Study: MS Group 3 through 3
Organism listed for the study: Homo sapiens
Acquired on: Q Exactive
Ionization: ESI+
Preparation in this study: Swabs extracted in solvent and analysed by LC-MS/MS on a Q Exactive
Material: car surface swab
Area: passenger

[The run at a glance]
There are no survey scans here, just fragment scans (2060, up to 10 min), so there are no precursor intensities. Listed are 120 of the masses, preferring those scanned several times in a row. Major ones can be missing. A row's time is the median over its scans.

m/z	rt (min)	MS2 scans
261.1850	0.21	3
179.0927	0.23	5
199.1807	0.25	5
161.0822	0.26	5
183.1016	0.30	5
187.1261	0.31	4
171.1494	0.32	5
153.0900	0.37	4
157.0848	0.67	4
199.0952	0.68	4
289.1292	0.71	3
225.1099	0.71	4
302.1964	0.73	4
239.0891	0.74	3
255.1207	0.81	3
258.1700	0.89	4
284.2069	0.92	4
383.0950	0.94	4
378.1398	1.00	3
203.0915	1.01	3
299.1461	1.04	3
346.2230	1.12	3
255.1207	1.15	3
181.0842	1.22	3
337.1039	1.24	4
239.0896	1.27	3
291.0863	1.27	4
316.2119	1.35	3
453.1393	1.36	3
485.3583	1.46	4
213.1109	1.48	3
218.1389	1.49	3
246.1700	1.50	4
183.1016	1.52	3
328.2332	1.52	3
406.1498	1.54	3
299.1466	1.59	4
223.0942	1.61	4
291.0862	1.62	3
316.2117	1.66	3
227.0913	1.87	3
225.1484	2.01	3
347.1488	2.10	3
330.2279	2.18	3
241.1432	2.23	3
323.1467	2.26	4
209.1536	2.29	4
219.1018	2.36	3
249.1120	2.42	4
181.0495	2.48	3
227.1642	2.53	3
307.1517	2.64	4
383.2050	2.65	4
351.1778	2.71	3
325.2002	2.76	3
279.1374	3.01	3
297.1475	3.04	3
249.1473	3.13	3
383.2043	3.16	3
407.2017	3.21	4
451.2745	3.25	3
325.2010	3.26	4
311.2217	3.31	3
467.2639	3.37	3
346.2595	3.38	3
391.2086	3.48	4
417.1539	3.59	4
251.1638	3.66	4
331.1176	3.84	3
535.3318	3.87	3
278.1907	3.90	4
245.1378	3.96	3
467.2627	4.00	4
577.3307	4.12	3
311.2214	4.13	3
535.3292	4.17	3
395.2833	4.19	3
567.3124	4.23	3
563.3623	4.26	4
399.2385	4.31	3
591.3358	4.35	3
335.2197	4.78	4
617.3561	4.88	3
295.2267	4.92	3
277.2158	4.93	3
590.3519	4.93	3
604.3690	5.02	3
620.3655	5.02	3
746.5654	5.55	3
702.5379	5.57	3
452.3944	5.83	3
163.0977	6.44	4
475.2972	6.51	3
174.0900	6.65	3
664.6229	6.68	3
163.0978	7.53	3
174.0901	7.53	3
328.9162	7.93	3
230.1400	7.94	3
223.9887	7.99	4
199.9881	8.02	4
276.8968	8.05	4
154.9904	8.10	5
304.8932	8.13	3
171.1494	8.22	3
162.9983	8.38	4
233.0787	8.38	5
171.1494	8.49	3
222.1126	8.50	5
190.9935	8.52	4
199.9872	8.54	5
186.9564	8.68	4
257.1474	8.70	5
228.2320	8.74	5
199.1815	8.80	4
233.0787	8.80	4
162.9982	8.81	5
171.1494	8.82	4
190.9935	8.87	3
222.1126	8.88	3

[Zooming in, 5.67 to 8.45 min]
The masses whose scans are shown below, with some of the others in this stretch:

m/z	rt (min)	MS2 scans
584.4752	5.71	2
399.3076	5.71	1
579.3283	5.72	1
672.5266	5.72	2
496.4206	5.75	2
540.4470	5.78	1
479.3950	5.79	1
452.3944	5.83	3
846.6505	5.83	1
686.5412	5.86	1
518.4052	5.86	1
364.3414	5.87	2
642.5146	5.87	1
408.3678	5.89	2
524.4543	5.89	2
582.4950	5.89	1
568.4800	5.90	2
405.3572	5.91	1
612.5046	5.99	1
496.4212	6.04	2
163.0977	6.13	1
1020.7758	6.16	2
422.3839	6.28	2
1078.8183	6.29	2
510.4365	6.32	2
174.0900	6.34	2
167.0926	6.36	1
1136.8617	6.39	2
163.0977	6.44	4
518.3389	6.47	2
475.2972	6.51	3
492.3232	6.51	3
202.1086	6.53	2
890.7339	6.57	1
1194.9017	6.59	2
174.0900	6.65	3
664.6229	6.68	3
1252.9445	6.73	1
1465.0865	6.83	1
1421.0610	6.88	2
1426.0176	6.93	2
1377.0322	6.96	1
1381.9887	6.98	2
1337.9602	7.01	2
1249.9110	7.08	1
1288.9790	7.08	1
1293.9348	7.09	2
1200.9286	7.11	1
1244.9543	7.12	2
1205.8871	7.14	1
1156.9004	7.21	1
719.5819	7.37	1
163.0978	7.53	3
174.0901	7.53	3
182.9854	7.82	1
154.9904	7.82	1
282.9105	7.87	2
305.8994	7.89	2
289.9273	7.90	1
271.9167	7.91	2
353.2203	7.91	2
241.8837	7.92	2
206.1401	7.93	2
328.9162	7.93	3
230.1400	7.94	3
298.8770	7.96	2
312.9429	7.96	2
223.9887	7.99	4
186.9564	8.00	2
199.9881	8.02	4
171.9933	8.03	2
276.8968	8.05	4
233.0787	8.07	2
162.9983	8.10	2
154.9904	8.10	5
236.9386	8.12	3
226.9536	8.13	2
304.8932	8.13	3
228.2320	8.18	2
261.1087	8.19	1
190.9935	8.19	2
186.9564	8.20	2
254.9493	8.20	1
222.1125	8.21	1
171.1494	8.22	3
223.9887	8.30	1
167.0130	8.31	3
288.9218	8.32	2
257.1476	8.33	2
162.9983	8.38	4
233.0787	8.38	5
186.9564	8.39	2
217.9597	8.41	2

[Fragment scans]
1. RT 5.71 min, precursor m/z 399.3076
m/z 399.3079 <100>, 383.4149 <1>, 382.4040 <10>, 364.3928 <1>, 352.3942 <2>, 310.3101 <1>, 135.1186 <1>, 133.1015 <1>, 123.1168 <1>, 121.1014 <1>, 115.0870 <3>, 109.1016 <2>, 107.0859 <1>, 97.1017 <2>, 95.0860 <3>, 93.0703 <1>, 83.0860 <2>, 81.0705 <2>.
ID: Best ion formula, uncertain: C21H44NaO5+. This scan alone may not settle the call.

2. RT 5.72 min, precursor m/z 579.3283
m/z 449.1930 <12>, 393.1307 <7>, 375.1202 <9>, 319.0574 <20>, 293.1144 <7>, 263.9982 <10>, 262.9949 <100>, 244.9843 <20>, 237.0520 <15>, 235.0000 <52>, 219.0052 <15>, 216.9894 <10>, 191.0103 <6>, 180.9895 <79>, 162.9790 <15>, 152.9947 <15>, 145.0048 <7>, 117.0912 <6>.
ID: Best ion formula, uncertain: C28H52O10P+.
Peak formulas, by exact mass: 117.0912 C6H13O2+ | 145.0048 C5H6O3P+ | 152.9947 C3H6O5P+ | 162.9790 C4H4O5P+ | 180.9895 C4H6O6P+ | 191.0103 C6H8O5P+ | 216.9894 C7H6O6P+ | 219.0052 C7H8O6P+ | 235.0000 C7H8O7P+ | 237.0520 C8H14O6P+ | 244.9843 C8H6O7P+ | 262.9949 C8H8O8P+ | 293.1144 C12H22O6P+ | 393.1307 C16H26O9P+ (C12H26O lost) | 449.1930 C20H34O9P+ (C8H18O lost)

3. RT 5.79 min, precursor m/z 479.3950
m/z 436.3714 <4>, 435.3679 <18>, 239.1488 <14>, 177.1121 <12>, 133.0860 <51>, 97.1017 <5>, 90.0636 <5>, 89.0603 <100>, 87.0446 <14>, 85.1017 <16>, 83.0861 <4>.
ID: Tentatively 3,6,9,12,15,18-Hexaoxadotriacontan-1-ol, CCCCCCCCCCCCCCOCCOCCOCCOCCOCCOCCO or a related isomer (C26H54O7, [M+H]+). Class: Organooxygen compounds.
Peak formulas, by exact mass: 83.0861 C6H11+ | 85.1017 C6H13+ | 87.0446 C4H7O2+ | 97.1017 C7H13+ | 239.1488 C10H23O6+ | 435.3679 C24H51O6+ (C2H4O lost)

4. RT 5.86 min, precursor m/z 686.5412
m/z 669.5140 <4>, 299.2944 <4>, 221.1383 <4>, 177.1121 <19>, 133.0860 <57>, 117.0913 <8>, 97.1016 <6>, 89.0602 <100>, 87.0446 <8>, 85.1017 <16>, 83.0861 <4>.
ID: Tentatively CCCCCCCCCCCCCCCOCCOCCOCCOCCOCCOCCOCCOCCOCCOCCO or a related isomer (C35H72O11, [M+NH4]+).
Candidates for C35H72O11 [M+NH4]+, with the chance of each: CCCCCCCCCCCCCCCOCCOCCOCCOCCOCCOCCOCCOCCOCCOCCO, p=0.37 | something else, p=0.63
Peak formulas, by exact mass: 83.0861 C6H11+ | 85.1017 C6H13+ | 87.0446 C4H7O2+ | 89.0602 C4H9O2+ | 97.1016 C7H13+ | 117.0913 C6H13O2+ | 177.1121 C8H17O4+ | 221.1383 C10H21O5+ | 299.2944 C19H39O2+ | 669.5140 C35H73O11+ (NH3 lost)

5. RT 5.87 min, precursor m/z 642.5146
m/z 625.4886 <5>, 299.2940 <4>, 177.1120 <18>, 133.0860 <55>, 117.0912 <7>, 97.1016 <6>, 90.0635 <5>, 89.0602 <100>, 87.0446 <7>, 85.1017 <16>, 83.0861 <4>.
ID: Tentatively CCCCCCCCCCCCCCCOCCOCCOCCOCCOCCOCCOCCOCCOCCO or a related isomer (C33H68O10, [M+NH4]+). Class: Organooxygen compounds.
Peak formulas, by exact mass: 83.0861 C6H11+ | 85.1017 C6H13+ | 87.0446 C4H7O2+ | 89.0602 C4H9O2+ | 97.1016 C7H13+ | 117.0912 C6H13O2+ | 177.1120 C8H17O4+ | 299.2940 C19H39O2+ | 625.4886 C33H69O10+ (NH3 lost)

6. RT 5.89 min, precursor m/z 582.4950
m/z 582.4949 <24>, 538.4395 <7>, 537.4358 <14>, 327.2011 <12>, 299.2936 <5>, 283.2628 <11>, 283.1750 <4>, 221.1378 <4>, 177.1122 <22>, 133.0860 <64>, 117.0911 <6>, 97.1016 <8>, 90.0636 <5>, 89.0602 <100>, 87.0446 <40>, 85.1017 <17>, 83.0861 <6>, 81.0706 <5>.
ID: C31H68NO8+; most likely C31H64O8 as [M+NH4]+. No structure assigned.
Candidates for C31H64O8 [M+NH4]+, with the chance of each: CCCCCCCCCCCCCCCCCOCCOCCOCCOCCOCCOCCOCCO, p=0.46 | something else, p=0.54
Peak formulas, by exact mass: 81.0706 C6H9+ | 83.0861 C6H11+ | 85.1017 C6H13+ | 87.0446 C4H7O2+ | 97.1016 C7H13+ | 117.0911 C6H13O2+ | 283.1750 C12H27O7+ | 283.2628 C18H35O2+ | 299.2936 C19H39O2+ | 327.2011 C14H31O8+ | 537.4358 C29H61O8+ (C2H7N lost) | 582.4949 C31H68NO8+ precursor

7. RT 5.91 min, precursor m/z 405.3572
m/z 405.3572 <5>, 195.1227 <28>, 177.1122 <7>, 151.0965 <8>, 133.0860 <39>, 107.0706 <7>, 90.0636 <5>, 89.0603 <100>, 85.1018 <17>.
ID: Tentatively 2-[2-[2-(2-pentadecoxyethoxy)ethoxy]ethoxy]ethanol, CCCCCCCCCCCCCCCOCCOCCOCCOCCO or a related isomer (C23H48O5, [M+H]+).
Peak formulas, by exact mass: 85.1018 C6H13+ | 107.0706 C4H11O3+ | 151.0965 C6H15O4+ | 195.1227 C8H19O5+ | 405.3572 C23H49O5+ precursor

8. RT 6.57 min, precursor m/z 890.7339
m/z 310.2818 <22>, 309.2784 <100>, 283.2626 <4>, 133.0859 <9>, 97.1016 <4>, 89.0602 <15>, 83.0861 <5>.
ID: Small ions: 89.0602 C4H9O2+. Formula: undetermined. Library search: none.

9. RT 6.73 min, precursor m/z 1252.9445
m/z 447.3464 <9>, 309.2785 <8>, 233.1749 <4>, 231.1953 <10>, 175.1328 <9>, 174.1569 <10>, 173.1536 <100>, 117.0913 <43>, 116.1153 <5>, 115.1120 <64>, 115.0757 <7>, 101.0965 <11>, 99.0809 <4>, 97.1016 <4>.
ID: Small ions: 173.1536 C10H21O2+, 117.0913 C6H13O2+, 115.1120 C7H15O+, 115.0757 C6H11O2+, 101.0965 C6H13O+. Formula: undetermined. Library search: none.

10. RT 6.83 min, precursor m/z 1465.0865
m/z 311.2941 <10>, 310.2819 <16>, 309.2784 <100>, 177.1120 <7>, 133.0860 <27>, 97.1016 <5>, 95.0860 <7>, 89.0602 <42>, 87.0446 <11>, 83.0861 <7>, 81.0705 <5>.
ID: Small ions: 97.1016 C7H13+, 95.0860 C7H11+, 89.0602 C4H9O2+, 87.0446 C4H7O2+, 83.0861 C6H11+. Often a marker: 89.0602 (polyethylene glycol unit); isomers are possible. Formula: undetermined. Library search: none.

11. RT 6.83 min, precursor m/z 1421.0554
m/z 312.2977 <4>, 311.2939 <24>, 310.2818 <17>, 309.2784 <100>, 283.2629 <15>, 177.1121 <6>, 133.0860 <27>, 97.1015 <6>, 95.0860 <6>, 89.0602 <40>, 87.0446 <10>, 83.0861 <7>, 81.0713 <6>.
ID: Small ions: 97.1015 C7H13+, 95.0860 C7H11+, 89.0602 C4H9O2+, 87.0446 C4H7O2+, 83.0861 C6H11+. Often a marker: 89.0602 (polyethylene glycol unit); isomers are possible. Formula: undetermined. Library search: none.

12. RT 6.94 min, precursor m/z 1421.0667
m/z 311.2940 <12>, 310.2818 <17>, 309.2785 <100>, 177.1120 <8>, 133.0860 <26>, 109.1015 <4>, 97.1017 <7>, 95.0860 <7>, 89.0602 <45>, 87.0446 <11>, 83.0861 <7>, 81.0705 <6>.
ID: Small ions: 97.1017 C7H13+, 95.0860 C7H11+, 89.0602 C4H9O2+, 87.0446 C4H7O2+, 83.0861 C6H11+, 81.0705 C6H9+. Often a marker: 89.0602 (polyethylene glycol unit); isomers are possible. Formula: undetermined. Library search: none.

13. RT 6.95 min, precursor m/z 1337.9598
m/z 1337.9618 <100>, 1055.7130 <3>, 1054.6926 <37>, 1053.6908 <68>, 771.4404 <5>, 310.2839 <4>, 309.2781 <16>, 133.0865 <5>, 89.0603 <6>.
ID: Small ions: 89.0603 C4H9O2+. Formula: undetermined. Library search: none.

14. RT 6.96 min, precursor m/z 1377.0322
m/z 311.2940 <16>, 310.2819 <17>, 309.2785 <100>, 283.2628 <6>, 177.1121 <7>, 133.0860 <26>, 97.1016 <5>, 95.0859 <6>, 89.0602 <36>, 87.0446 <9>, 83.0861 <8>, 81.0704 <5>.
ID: Small ions: 97.1016 C7H13+, 95.0859 C7H11+, 89.0602 C4H9O2+, 87.0446 C4H7O2+, 83.0861 C6H11+, 81.0704 C6H9+. Often a marker: 89.0602 (polyethylene glycol unit); isomers are possible. Formula: undetermined. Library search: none.

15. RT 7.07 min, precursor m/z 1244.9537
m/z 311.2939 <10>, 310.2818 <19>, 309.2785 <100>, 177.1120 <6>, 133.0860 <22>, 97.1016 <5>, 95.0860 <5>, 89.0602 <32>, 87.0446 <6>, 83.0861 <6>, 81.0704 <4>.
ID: Small ions: 97.1016 C7H13+, 95.0860 C7H11+, 89.0602 C4H9O2+, 87.0446 C4H7O2+, 83.0861 C6H11+. Often a marker: 89.0602 (polyethylene glycol unit); isomers are possible. Formula: undetermined. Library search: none.

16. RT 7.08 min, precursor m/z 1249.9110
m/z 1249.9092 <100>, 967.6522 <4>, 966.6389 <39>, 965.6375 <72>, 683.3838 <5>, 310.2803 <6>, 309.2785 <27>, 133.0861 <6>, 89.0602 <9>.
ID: Small ions: 89.0602 C4H9O2+. Formula: undetermined. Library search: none.

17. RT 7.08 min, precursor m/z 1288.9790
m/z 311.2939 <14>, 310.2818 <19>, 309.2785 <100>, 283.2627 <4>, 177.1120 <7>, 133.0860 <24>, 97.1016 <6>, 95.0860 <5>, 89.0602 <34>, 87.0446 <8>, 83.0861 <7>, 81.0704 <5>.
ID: Small ions: 97.1016 C7H13+, 95.0860 C7H11+, 89.0602 C4H9O2+, 87.0446 C4H7O2+, 83.0861 C6H11+, 81.0704 C6H9+. Often a marker: 89.0602 (polyethylene glycol unit); isomers are possible. Formula: undetermined. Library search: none.

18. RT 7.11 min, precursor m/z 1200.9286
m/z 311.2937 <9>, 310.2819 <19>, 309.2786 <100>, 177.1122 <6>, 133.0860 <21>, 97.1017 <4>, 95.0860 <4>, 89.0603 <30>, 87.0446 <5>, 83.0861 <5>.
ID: Small ions: 89.0603 C4H9O2+, 83.0861 C6H11+. Often a marker: 89.0603 (polyethylene glycol unit); isomers are possible. Formula: undetermined. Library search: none.

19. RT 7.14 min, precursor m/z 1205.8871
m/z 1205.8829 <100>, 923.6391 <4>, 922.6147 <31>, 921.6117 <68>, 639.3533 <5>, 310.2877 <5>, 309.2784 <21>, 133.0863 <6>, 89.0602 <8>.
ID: Small ions: 89.0602 C4H9O2+. Formula: undetermined. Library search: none.

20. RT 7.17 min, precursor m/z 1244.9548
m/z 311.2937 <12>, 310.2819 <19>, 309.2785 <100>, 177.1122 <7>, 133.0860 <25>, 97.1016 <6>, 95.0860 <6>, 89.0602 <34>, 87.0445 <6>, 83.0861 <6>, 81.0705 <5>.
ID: Small ions: 97.1016 C7H13+, 95.0860 C7H11+, 89.0602 C4H9O2+, 87.0445 C4H7O2+, 83.0861 C6H11+. Often a marker: 89.0602 (polyethylene glycol unit); isomers are possible. Formula: undetermined. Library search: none.

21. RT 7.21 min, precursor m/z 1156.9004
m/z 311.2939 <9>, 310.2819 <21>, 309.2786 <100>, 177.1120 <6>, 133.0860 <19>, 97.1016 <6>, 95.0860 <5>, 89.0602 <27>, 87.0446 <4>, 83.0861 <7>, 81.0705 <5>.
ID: Small ions: 97.1016 C7H13+, 95.0860 C7H11+, 89.0602 C4H9O2+, 83.0861 C6H11+. Often a marker: 89.0602 (polyethylene glycol unit); isomers are possible. Formula: undetermined. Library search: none.

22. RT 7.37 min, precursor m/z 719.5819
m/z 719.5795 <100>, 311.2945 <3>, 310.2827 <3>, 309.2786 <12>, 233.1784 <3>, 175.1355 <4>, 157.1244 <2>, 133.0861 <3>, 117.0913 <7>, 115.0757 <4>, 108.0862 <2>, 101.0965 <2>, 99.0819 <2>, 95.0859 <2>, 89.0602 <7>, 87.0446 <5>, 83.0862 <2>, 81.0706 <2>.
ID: Best ion formula, uncertain: C44H79O7+.
Peak formulas, by exact mass: 81.0706 C6H9+ | 83.0862 C6H11+ | 87.0446 C4H7O2+ | 95.0859 C7H11+ | 101.0965 C6H13O+ | 115.0757 C6H11O2+ | 117.0913 C6H13O2+ | 309.2786 C20H37O2+ | 311.2945 C20H39O2+ | 719.5795 C44H79O7+ precursor

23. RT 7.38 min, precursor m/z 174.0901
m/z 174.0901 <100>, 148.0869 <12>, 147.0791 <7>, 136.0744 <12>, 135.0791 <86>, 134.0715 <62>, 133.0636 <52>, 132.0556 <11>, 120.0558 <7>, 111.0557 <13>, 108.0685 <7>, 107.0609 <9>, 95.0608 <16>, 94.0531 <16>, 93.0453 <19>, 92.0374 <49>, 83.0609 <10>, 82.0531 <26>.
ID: Small ions: 134.0715 C7H8N3+, 132.0556 C7H6N3+, 120.0558 C6H6N3+, 107.0609 C6H7N2+. Formula: undetermined. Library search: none.

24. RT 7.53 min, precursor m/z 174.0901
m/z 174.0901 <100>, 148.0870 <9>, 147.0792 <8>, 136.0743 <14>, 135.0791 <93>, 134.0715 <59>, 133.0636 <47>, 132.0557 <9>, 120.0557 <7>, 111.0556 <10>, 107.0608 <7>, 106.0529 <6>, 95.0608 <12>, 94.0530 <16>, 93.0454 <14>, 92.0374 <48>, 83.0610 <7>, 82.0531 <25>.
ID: Small ions: 134.0715 C7H8N3+, 132.0557 C7H6N3+, 120.0557 C6H6N3+, 107.0608 C6H7N2+. Formula: undetermined. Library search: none.

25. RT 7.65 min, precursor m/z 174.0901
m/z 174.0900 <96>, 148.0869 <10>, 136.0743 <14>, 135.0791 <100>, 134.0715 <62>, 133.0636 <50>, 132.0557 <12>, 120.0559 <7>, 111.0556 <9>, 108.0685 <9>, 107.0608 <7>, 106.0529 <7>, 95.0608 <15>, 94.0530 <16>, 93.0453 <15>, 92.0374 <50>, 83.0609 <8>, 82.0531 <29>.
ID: Small ions: 134.0715 C7H8N3+, 132.0557 C7H6N3+, 120.0559 C6H6N3+, 107.0608 C6H7N2+. Formula: undetermined. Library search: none.

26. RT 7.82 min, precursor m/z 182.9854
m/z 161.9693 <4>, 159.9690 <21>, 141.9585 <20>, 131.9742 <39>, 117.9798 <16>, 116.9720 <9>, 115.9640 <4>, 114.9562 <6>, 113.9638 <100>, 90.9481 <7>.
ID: Reads as inorganic or metal-containing ion.

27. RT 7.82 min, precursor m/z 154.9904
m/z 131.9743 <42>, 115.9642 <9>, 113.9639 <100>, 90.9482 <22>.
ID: Reads as inorganic or metal-containing ion.

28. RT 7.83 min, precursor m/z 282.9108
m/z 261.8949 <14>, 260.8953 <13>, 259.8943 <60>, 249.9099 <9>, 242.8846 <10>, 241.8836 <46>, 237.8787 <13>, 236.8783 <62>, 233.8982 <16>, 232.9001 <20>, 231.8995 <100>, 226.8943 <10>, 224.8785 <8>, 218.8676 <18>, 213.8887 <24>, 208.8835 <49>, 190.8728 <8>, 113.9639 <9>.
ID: Reads as inorganic or metal-containing ion.

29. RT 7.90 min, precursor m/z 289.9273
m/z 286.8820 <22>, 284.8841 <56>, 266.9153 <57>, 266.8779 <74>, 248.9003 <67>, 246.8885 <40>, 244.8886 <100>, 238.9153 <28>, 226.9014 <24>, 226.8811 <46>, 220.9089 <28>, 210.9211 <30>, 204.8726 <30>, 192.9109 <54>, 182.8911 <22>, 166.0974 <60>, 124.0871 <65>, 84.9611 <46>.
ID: Reads as inorganic or metal-containing ion.

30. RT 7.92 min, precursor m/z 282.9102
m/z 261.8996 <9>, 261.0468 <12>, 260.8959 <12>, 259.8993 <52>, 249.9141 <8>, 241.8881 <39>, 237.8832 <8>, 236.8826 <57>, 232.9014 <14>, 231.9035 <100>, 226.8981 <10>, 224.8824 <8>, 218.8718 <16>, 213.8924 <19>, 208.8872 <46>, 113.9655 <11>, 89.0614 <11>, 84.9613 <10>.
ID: Reads as inorganic or metal-containing ion.

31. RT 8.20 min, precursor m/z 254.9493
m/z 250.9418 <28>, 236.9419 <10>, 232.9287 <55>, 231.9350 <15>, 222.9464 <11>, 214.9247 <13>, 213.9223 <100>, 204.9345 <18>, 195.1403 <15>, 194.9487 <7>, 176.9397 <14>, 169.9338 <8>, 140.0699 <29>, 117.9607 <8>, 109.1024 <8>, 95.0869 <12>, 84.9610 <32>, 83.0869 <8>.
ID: Reads as inorganic or metal-containing ion.

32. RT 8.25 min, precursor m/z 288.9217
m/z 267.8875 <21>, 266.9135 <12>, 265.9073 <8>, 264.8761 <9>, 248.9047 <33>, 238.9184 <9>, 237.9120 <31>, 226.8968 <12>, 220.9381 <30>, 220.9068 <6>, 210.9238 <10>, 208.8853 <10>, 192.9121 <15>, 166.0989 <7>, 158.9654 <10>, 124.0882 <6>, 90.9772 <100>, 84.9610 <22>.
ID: Reads as inorganic or metal-containing ion.

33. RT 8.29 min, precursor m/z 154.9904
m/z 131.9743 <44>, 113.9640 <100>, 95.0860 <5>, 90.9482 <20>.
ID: Reads as inorganic or metal-containing ion.

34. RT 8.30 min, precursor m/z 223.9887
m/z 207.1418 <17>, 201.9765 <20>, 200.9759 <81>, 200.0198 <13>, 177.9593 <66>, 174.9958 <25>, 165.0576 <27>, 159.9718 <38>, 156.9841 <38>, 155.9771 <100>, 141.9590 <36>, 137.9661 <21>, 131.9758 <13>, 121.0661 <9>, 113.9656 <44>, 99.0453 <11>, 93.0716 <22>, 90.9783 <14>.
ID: Reads as inorganic or metal-containing ion.

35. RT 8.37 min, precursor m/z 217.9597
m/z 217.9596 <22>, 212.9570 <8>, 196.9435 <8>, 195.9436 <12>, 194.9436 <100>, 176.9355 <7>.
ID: Reads as inorganic or metal-containing ion.

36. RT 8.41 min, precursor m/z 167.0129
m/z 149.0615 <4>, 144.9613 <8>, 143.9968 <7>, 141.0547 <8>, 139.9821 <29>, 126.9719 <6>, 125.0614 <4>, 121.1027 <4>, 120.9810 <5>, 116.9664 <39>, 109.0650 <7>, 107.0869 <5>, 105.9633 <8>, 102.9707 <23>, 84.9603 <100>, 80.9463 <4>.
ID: Reads as inorganic or metal-containing ion.

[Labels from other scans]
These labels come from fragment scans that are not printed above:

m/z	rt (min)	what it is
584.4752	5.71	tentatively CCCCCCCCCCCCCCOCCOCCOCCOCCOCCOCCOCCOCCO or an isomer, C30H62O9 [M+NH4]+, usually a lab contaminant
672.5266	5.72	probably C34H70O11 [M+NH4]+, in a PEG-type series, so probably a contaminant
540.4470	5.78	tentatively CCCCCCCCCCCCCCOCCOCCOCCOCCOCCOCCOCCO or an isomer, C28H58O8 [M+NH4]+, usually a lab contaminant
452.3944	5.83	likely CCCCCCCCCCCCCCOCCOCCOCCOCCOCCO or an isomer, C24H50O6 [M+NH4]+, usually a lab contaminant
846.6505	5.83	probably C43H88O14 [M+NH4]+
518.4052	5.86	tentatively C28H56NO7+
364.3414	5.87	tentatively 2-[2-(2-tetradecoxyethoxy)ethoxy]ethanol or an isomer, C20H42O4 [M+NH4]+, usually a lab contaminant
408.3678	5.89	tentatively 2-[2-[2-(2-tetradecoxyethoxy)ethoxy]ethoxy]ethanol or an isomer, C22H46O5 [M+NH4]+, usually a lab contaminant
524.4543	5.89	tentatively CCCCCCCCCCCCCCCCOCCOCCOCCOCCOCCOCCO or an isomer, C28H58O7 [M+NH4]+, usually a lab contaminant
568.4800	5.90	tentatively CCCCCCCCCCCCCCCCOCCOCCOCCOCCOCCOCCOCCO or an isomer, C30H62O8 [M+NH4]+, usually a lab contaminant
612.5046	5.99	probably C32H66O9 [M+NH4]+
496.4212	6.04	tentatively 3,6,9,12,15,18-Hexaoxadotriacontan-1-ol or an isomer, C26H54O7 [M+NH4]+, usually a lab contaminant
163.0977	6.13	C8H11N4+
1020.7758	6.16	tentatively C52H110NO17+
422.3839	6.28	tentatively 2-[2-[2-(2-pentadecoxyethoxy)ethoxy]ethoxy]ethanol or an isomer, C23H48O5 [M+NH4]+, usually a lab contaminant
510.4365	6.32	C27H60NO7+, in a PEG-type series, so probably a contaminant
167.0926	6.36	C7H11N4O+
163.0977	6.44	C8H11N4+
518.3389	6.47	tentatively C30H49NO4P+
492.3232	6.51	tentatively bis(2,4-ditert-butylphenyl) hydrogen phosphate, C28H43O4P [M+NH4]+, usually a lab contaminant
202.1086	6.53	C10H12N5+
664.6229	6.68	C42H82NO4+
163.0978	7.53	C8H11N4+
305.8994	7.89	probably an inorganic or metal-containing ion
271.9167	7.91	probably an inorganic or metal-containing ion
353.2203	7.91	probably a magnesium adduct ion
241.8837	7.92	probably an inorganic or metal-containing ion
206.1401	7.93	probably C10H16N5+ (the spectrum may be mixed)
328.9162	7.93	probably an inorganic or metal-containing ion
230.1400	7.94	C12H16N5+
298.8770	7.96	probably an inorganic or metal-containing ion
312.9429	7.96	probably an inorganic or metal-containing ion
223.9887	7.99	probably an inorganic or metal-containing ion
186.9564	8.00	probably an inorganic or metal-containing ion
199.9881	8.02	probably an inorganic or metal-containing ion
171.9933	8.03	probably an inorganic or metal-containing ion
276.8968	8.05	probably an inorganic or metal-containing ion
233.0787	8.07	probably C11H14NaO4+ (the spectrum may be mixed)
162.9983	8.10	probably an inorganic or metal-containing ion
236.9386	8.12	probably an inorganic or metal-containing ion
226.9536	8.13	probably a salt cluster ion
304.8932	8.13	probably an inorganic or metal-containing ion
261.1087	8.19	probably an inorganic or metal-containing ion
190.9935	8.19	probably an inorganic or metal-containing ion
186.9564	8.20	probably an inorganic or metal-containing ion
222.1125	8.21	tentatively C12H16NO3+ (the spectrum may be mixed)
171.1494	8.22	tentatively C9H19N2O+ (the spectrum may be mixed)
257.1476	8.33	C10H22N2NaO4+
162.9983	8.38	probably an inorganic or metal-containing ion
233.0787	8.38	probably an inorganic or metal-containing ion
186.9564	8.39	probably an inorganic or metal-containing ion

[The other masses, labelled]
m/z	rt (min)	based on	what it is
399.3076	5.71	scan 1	tentatively C21H44NaO5+
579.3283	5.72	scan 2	tentatively C28H52O10P+
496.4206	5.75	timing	probably [M+NH4]+ of the molecule that gives 479.3950 (tentatively 3,6,9,12,15,18-Hexaoxadotriacontan-1-ol or an isomer), usually a lab contaminant
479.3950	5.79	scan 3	tentatively 3,6,9,12,15,18-Hexaoxadotriacontan-1-ol or an isomer, C26H54O7 [M+H]+, usually a lab contaminant
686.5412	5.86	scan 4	tentatively CCCCCCCCCCCCCCCOCCOCCOCCOCCOCCOCCOCCOCCOCCOCCO or an isomer, C35H72O11 [M+NH4]+, usually a lab contaminant
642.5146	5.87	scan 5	tentatively CCCCCCCCCCCCCCCOCCOCCOCCOCCOCCOCCOCCOCCOCCO or an isomer, C33H68O10 [M+NH4]+, usually a lab contaminant
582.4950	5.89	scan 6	probably C31H64O8 [M+NH4]+
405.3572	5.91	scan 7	tentatively 2-[2-[2-(2-pentadecoxyethoxy)ethoxy]ethoxy]ethanol or an isomer, C23H48O5 [M+H]+, usually a lab contaminant
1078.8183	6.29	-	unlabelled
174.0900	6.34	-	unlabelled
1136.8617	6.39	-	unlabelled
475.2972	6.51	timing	probably [M+H]+ of the molecule that gives 492.3232 (C28H43O4P), usually a lab contaminant
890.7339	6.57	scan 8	unlabelled
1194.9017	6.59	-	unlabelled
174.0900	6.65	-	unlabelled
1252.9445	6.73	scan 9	unlabelled
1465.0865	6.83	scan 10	unlabelled
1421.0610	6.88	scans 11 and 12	unlabelled
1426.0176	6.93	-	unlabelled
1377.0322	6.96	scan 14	unlabelled
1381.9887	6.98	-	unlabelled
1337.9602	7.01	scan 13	unlabelled
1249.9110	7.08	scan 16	unlabelled
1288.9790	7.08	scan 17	unlabelled
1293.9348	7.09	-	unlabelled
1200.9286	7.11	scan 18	unlabelled
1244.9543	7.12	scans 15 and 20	unlabelled
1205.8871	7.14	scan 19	unlabelled
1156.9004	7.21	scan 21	unlabelled
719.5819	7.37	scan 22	tentatively C44H79O7+
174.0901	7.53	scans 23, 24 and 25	unlabelled
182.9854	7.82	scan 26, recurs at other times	probably an inorganic or metal-containing ion (perhaps background, or a peak's tail)
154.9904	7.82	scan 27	probably an inorganic or metal-containing ion
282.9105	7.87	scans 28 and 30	probably an inorganic or metal-containing ion
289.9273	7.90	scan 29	probably an inorganic or metal-containing ion
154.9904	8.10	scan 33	probably an inorganic or metal-containing ion
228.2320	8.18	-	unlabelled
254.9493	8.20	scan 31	probably an inorganic or metal-containing ion
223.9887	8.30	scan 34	probably an inorganic or metal-containing ion
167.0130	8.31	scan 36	probably an inorganic or metal-containing ion
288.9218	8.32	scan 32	probably an inorganic or metal-containing ion
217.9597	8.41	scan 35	probably an inorganic or metal-containing ion

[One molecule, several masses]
- At 5.79 min, 2 masses probably come from one molecule, tentatively 3,6,9,12,15,18-Hexaoxadotriacontan-1-ol or an isomer (C26H54O7), usually a lab contaminant: 479.3950 [M+H]+ and 496.4206 [M+NH4]+.
- At 6.51 min, 2 masses probably come from one molecule, tentatively bis(2,4-ditert-butylphenyl) hydrogen phosphate (C28H43O4P), usually a lab contaminant: 492.3232 [M+NH4]+ and 475.2972 [M+H]+.